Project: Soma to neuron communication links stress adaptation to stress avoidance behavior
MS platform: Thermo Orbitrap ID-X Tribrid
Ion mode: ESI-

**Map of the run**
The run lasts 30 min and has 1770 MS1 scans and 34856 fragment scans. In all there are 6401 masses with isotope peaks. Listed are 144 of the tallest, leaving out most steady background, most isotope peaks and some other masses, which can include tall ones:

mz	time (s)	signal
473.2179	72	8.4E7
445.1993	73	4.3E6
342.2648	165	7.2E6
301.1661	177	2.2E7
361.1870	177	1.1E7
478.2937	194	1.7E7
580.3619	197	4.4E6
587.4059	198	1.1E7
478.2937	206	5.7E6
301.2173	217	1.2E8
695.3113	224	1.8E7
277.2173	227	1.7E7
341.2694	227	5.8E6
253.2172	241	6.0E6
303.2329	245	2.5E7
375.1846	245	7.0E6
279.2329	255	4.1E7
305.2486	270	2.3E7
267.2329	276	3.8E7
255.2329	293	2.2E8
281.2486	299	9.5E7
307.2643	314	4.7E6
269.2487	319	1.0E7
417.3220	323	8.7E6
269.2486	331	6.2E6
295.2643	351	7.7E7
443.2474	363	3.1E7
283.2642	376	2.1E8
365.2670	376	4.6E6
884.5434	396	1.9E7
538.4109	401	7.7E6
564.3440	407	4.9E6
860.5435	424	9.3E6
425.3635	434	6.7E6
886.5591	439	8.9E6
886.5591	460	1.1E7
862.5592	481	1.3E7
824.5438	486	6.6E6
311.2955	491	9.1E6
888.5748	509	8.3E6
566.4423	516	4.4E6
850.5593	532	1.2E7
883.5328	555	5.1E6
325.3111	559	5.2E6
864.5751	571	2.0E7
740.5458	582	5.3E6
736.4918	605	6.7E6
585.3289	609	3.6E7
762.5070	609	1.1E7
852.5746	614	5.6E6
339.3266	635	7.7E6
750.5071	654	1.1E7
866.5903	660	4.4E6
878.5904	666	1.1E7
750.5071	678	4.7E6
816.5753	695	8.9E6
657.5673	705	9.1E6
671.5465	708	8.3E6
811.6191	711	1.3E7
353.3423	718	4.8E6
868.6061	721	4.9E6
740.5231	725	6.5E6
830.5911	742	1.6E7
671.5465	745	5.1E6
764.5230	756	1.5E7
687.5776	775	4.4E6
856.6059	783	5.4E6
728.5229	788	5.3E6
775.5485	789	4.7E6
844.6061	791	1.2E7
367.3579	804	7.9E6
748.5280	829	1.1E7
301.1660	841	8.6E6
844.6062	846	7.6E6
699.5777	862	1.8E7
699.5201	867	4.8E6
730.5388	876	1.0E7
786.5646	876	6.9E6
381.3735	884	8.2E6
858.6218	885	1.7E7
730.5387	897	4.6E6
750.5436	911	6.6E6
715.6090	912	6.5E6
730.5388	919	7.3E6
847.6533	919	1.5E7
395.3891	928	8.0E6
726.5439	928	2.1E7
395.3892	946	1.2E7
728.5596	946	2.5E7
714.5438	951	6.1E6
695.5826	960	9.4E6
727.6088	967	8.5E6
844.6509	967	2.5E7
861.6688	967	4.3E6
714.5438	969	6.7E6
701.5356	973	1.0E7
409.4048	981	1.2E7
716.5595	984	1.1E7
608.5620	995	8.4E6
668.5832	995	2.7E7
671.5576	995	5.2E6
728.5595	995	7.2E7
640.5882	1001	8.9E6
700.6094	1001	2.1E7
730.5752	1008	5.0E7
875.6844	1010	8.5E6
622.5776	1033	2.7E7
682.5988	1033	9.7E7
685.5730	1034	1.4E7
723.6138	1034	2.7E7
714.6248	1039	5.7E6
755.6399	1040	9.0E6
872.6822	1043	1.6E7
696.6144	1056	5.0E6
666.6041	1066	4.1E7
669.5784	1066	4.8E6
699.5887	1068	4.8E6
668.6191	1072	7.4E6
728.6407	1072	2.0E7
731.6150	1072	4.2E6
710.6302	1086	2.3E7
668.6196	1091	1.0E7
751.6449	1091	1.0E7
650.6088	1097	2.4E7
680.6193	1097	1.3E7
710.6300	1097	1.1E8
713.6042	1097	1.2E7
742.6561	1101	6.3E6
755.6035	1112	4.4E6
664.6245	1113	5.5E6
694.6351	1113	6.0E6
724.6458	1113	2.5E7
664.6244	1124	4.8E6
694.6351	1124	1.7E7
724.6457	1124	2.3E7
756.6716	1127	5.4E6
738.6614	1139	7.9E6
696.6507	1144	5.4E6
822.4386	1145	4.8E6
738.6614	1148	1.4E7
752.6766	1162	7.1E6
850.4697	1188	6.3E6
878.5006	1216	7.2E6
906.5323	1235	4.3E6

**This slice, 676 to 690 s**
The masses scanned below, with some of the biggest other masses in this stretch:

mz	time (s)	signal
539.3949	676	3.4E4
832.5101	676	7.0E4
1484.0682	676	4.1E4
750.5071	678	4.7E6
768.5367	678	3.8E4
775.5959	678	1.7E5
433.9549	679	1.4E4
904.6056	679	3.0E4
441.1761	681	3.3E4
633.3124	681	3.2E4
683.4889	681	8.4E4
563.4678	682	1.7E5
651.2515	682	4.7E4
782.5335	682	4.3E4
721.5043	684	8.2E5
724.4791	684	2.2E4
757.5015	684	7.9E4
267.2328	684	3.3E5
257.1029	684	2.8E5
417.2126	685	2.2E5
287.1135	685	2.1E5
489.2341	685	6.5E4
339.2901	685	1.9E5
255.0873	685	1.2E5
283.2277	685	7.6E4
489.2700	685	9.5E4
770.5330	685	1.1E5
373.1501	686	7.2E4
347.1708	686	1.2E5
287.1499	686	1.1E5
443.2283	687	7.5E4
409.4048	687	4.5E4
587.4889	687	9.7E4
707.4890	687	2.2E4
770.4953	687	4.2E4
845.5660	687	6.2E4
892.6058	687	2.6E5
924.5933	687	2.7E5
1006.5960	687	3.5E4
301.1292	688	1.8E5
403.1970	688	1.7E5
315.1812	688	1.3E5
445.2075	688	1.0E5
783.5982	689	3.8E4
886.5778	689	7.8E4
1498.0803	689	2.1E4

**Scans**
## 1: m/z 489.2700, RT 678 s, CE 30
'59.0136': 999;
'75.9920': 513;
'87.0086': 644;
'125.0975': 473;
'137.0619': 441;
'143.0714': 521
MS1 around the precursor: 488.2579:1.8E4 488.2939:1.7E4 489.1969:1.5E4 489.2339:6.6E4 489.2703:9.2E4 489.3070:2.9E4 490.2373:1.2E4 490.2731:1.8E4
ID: Ion formula probably C24H41O10-. This ion alone may not settle the call. Confidence 0.83. The spectrum may be mixed.
Peak assignments: 59.0136: C2H3O2- | 87.0086: C3H3O3- | 125.0975: C8H13O- | 143.0714: C7H11O3-

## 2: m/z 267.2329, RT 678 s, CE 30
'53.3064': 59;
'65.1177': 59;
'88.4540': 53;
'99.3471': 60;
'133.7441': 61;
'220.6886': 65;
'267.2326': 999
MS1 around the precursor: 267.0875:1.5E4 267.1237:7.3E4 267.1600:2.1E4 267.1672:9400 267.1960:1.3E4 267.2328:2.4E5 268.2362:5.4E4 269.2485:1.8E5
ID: Ion formula probably C17H31O2-. This scan alone may not settle the call.

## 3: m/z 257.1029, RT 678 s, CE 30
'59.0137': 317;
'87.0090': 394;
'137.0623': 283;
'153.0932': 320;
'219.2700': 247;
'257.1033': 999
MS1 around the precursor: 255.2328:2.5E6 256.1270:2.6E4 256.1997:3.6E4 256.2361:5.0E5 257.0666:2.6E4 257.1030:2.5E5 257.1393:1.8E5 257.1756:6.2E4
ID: Ion formula probably C12H17O6-. The spectrum may be mixed.

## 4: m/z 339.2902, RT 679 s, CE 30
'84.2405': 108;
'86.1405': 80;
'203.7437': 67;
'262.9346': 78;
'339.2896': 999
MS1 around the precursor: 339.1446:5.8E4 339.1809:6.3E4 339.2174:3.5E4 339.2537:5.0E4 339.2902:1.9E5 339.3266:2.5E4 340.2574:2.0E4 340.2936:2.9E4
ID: Ion formula C21H39O3-; adduct and structure open. This scan alone may not settle the call. The spectrum may be mixed.

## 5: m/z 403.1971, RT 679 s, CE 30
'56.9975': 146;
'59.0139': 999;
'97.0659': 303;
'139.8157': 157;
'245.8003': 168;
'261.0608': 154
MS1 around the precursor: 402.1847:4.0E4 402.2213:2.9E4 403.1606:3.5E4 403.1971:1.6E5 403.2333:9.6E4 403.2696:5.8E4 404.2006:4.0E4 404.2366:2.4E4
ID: Ion formula probably C19H31O9-. Confidence 0.65. The spectrum may be mixed.
Peak assignments: 56.9975: C2HO2- | 59.0139: C2H3O2- | 97.0659: C6H9O- | 261.0608: C10H13O8- (loss of C9H18O)

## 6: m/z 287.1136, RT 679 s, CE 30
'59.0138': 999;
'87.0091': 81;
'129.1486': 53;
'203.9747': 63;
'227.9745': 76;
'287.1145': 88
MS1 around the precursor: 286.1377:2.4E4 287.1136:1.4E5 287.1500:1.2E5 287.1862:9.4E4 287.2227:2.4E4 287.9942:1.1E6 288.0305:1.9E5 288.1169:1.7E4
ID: Ion formula probably C13H19O7-. Confidence 0.56. The spectrum may be mixed.
Peak assignments: 59.0138: C2H3O2- | 87.0091: C3H3O3- | 287.1145: C13H19O7- (precursor)

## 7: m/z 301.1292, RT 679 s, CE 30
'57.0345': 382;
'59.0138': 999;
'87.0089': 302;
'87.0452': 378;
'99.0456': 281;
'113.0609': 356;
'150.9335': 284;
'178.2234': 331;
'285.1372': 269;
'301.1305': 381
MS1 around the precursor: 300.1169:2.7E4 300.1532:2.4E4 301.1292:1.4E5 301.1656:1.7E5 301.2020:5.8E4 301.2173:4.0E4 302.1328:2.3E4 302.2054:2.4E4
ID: Ion formula probably C14H21O7-. Confidence 0.60. The spectrum may be mixed.
Peak assignments: 57.0345: C3H5O- | 59.0138: C2H3O2- | 87.0089: C3H3O3- | 87.0452: C4H7O2- | 99.0456: C5H7O2- | 113.0609: C6H9O2- (loss of C8H12O5) | 301.1305: C14H21O7- (precursor)

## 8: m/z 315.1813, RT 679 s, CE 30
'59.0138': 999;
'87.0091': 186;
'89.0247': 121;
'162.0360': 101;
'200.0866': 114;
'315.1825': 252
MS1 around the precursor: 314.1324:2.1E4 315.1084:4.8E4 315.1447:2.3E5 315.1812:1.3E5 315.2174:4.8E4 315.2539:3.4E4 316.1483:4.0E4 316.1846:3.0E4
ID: Ion formula probably C16H27O6-. Confidence 0.83. The spectrum may be mixed.
Peak assignments: 59.0138: C2H3O2- | 87.0091: C3H3O3- | 89.0247: C3H5O3- | 315.1825: C16H27O6- (precursor)

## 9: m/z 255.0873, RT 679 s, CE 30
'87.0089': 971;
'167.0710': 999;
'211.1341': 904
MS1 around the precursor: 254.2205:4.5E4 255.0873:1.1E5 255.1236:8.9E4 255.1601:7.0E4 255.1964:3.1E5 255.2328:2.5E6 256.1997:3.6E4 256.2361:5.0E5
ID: Ion formula probably C12H15O6-. Confidence 0.69. The spectrum may be mixed.
Peak assignments: 87.0089: C3H3O3- (loss of C9H12O3) | 167.0710: C9H11O3- (loss of C3H4O3)

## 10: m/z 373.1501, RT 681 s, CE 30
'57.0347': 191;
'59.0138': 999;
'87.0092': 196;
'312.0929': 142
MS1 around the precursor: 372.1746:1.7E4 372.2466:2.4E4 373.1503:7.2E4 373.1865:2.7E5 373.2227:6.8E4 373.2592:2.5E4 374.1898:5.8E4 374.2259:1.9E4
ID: Ion formula probably C17H25O9-. This scan alone may not settle the call. Confidence 0.84. The spectrum may be mixed.
Peak assignments: 57.0347: C3H5O- | 59.0138: C2H3O2- | 87.0092: C3H3O3-

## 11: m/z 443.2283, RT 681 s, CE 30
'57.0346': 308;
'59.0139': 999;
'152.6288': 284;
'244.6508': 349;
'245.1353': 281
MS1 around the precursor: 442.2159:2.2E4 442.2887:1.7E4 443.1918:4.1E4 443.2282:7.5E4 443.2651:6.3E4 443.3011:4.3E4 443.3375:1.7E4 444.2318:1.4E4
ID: Ion formula probably C22H35O9-. This ion alone may not settle the call. Confidence 0.82. The spectrum may be mixed.
Peak assignments: 57.0346: C3H5O- | 59.0139: C2H3O2-

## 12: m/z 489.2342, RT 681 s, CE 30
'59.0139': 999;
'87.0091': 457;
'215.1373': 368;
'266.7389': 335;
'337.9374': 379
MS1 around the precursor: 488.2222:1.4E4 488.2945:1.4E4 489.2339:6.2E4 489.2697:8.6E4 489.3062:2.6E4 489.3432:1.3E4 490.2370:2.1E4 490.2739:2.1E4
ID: Ion formula probably C23H37O11-. This scan alone may not settle the call. Confidence 0.81. The spectrum may be mixed.
Peak assignments: 59.0139: C2H3O2- | 87.0091: C3H3O3-

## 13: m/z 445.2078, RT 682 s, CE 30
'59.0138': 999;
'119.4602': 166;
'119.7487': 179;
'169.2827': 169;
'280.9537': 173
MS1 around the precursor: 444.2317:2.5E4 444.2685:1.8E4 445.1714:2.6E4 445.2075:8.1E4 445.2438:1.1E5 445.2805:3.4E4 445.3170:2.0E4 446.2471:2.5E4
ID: Ion formula probably C21H33O10-. This scan alone may not settle the call. Confidence 0.77. The spectrum may be mixed.
Peak assignments: 59.0138: C2H3O2-

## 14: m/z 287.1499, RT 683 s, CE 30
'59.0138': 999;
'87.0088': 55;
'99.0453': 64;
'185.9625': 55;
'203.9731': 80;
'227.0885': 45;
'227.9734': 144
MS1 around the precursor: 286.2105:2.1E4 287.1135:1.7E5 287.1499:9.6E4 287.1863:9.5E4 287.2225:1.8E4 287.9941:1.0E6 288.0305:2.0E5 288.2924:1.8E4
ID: Ion formula probably C14H23O6-. Confidence 0.57. The spectrum may be mixed.
Peak assignments: 59.0138: C2H3O2- | 87.0088: C3H3O3- | 99.0453: C5H7O2- (loss of C9H16O4)

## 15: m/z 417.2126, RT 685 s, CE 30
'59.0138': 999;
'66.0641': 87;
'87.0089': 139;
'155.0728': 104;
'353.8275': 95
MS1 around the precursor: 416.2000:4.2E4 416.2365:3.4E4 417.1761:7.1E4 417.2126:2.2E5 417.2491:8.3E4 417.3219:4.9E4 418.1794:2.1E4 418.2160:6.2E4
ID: Ion formula probably C20H33O9-. Confidence 0.84.
Peak assignments: 59.0138: C2H3O2- | 87.0089: C3H3O3-

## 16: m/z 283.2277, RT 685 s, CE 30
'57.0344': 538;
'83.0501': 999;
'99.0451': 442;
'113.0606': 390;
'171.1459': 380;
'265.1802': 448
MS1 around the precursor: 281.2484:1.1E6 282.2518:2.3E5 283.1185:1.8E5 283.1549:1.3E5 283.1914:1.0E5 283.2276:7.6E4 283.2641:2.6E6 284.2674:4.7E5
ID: Ion formula C17H31O3-; adduct and structure open. Confidence 0.94.
Peak assignments: 57.0344: C3H5O- | 83.0501: C5H7O- | 99.0451: C5H7O2- (loss of C12H24O) | 113.0606: C6H9O2- (loss of C11H22O)

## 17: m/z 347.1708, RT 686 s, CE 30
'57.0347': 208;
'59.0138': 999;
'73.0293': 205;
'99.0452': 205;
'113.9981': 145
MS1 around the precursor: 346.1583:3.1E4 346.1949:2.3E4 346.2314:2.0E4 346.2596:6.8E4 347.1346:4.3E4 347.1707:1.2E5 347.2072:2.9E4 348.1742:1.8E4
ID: Ion formula C16H27O8-; adduct and structure open. Confidence 0.96.
Peak assignments: 57.0347: C3H5O- | 59.0138: C2H3O2- | 73.0293: C3H5O2- | 99.0452: C5H7O2-

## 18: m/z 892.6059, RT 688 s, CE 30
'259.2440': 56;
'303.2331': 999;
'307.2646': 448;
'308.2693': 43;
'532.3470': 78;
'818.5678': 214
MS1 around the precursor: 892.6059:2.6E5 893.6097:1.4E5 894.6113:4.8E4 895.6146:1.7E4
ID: Lipid: PC 20:2_20:4 (C48H84NO8P, [M+CH3COO]-).
Peak assignments: 259.2440: C19H31- | 303.2331: C20H31O2- | 307.2646: C20H35O2-

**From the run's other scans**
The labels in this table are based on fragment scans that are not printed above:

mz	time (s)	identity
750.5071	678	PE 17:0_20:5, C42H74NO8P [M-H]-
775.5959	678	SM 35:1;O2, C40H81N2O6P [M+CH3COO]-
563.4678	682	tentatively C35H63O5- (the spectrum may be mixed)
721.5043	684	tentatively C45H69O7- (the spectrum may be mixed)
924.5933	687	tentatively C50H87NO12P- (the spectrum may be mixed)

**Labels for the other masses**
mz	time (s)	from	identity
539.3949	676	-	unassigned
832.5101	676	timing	probably [M-H+CH3COONa]- of the molecule that gives 750.5071 (PE 17:0_20:5)
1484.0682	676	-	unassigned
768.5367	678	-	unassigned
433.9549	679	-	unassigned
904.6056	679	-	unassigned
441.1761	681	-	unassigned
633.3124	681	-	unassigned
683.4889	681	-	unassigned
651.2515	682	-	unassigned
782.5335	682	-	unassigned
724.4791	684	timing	probably [M+NO3]- of the molecule that gives 721.5043 (tentatively C43H66O5)
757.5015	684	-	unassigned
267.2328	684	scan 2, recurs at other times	tentatively C17H31O2- (perhaps background, or a peak's tail)
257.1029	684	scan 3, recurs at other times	tentatively C12H17O6- (the spectrum may be mixed) (perhaps background, or a peak's tail)
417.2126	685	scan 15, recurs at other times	tentatively C20H33O9- (perhaps background, or a peak's tail)
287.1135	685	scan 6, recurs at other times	tentatively C13H19O7- (the spectrum may be mixed) (perhaps background, or a peak's tail)
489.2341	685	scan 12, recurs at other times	tentatively C23H37O11- (the spectrum may be mixed) (perhaps background, or a peak's tail)
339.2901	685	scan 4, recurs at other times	probably C21H39O3- (the spectrum may be mixed) (perhaps background, or a peak's tail)
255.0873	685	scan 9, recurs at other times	tentatively C12H15O6- (the spectrum may be mixed) (perhaps background, or a peak's tail)
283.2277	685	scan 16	C17H31O3-
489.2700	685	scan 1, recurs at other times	tentatively C24H41O10- (the spectrum may be mixed) (perhaps background, or a peak's tail)
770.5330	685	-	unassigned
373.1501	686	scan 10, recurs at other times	tentatively C17H25O9- (the spectrum may be mixed) (perhaps background, or a peak's tail)
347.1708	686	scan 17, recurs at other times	C16H27O8- (perhaps background, or a peak's tail)
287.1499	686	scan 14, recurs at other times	tentatively C14H23O6- (the spectrum may be mixed) (perhaps background, or a peak's tail)
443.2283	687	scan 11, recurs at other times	tentatively C22H35O9- (the spectrum may be mixed) (perhaps background, or a peak's tail)
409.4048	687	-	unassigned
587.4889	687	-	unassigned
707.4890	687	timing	probably [M+HCOO]- of the molecule that gives 721.5043 (tentatively C43H66O5)
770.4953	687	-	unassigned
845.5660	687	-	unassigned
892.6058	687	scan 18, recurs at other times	PC 20:2_20:4, C48H84NO8P [M+CH3COO]- (perhaps background, or a peak's tail)
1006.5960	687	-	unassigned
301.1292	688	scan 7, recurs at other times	tentatively C14H21O7- (the spectrum may be mixed) (perhaps background, or a peak's tail)
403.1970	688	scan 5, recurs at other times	tentatively C19H31O9- (the spectrum may be mixed) (perhaps background, or a peak's tail)
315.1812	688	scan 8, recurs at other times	tentatively C16H27O6- (the spectrum may be mixed) (perhaps background, or a peak's tail)
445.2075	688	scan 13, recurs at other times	tentatively C21H33O10- (the spectrum may be mixed) (perhaps background, or a peak's tail)
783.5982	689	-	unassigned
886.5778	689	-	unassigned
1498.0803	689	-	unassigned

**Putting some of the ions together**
- At 678 s, 2 masses probably come from one molecule, PE 17:0_20:5 (C42H74NO8P): 750.5071 [M-H]- and 832.5101 [M-H+CH3COONa]-.
- At 684 s, 3 masses probably come from one molecule, C43H66O5: 721.5043 [M+CH3COO]-, 707.4890 [M+HCOO]- and 724.4791 [M+NO3]-.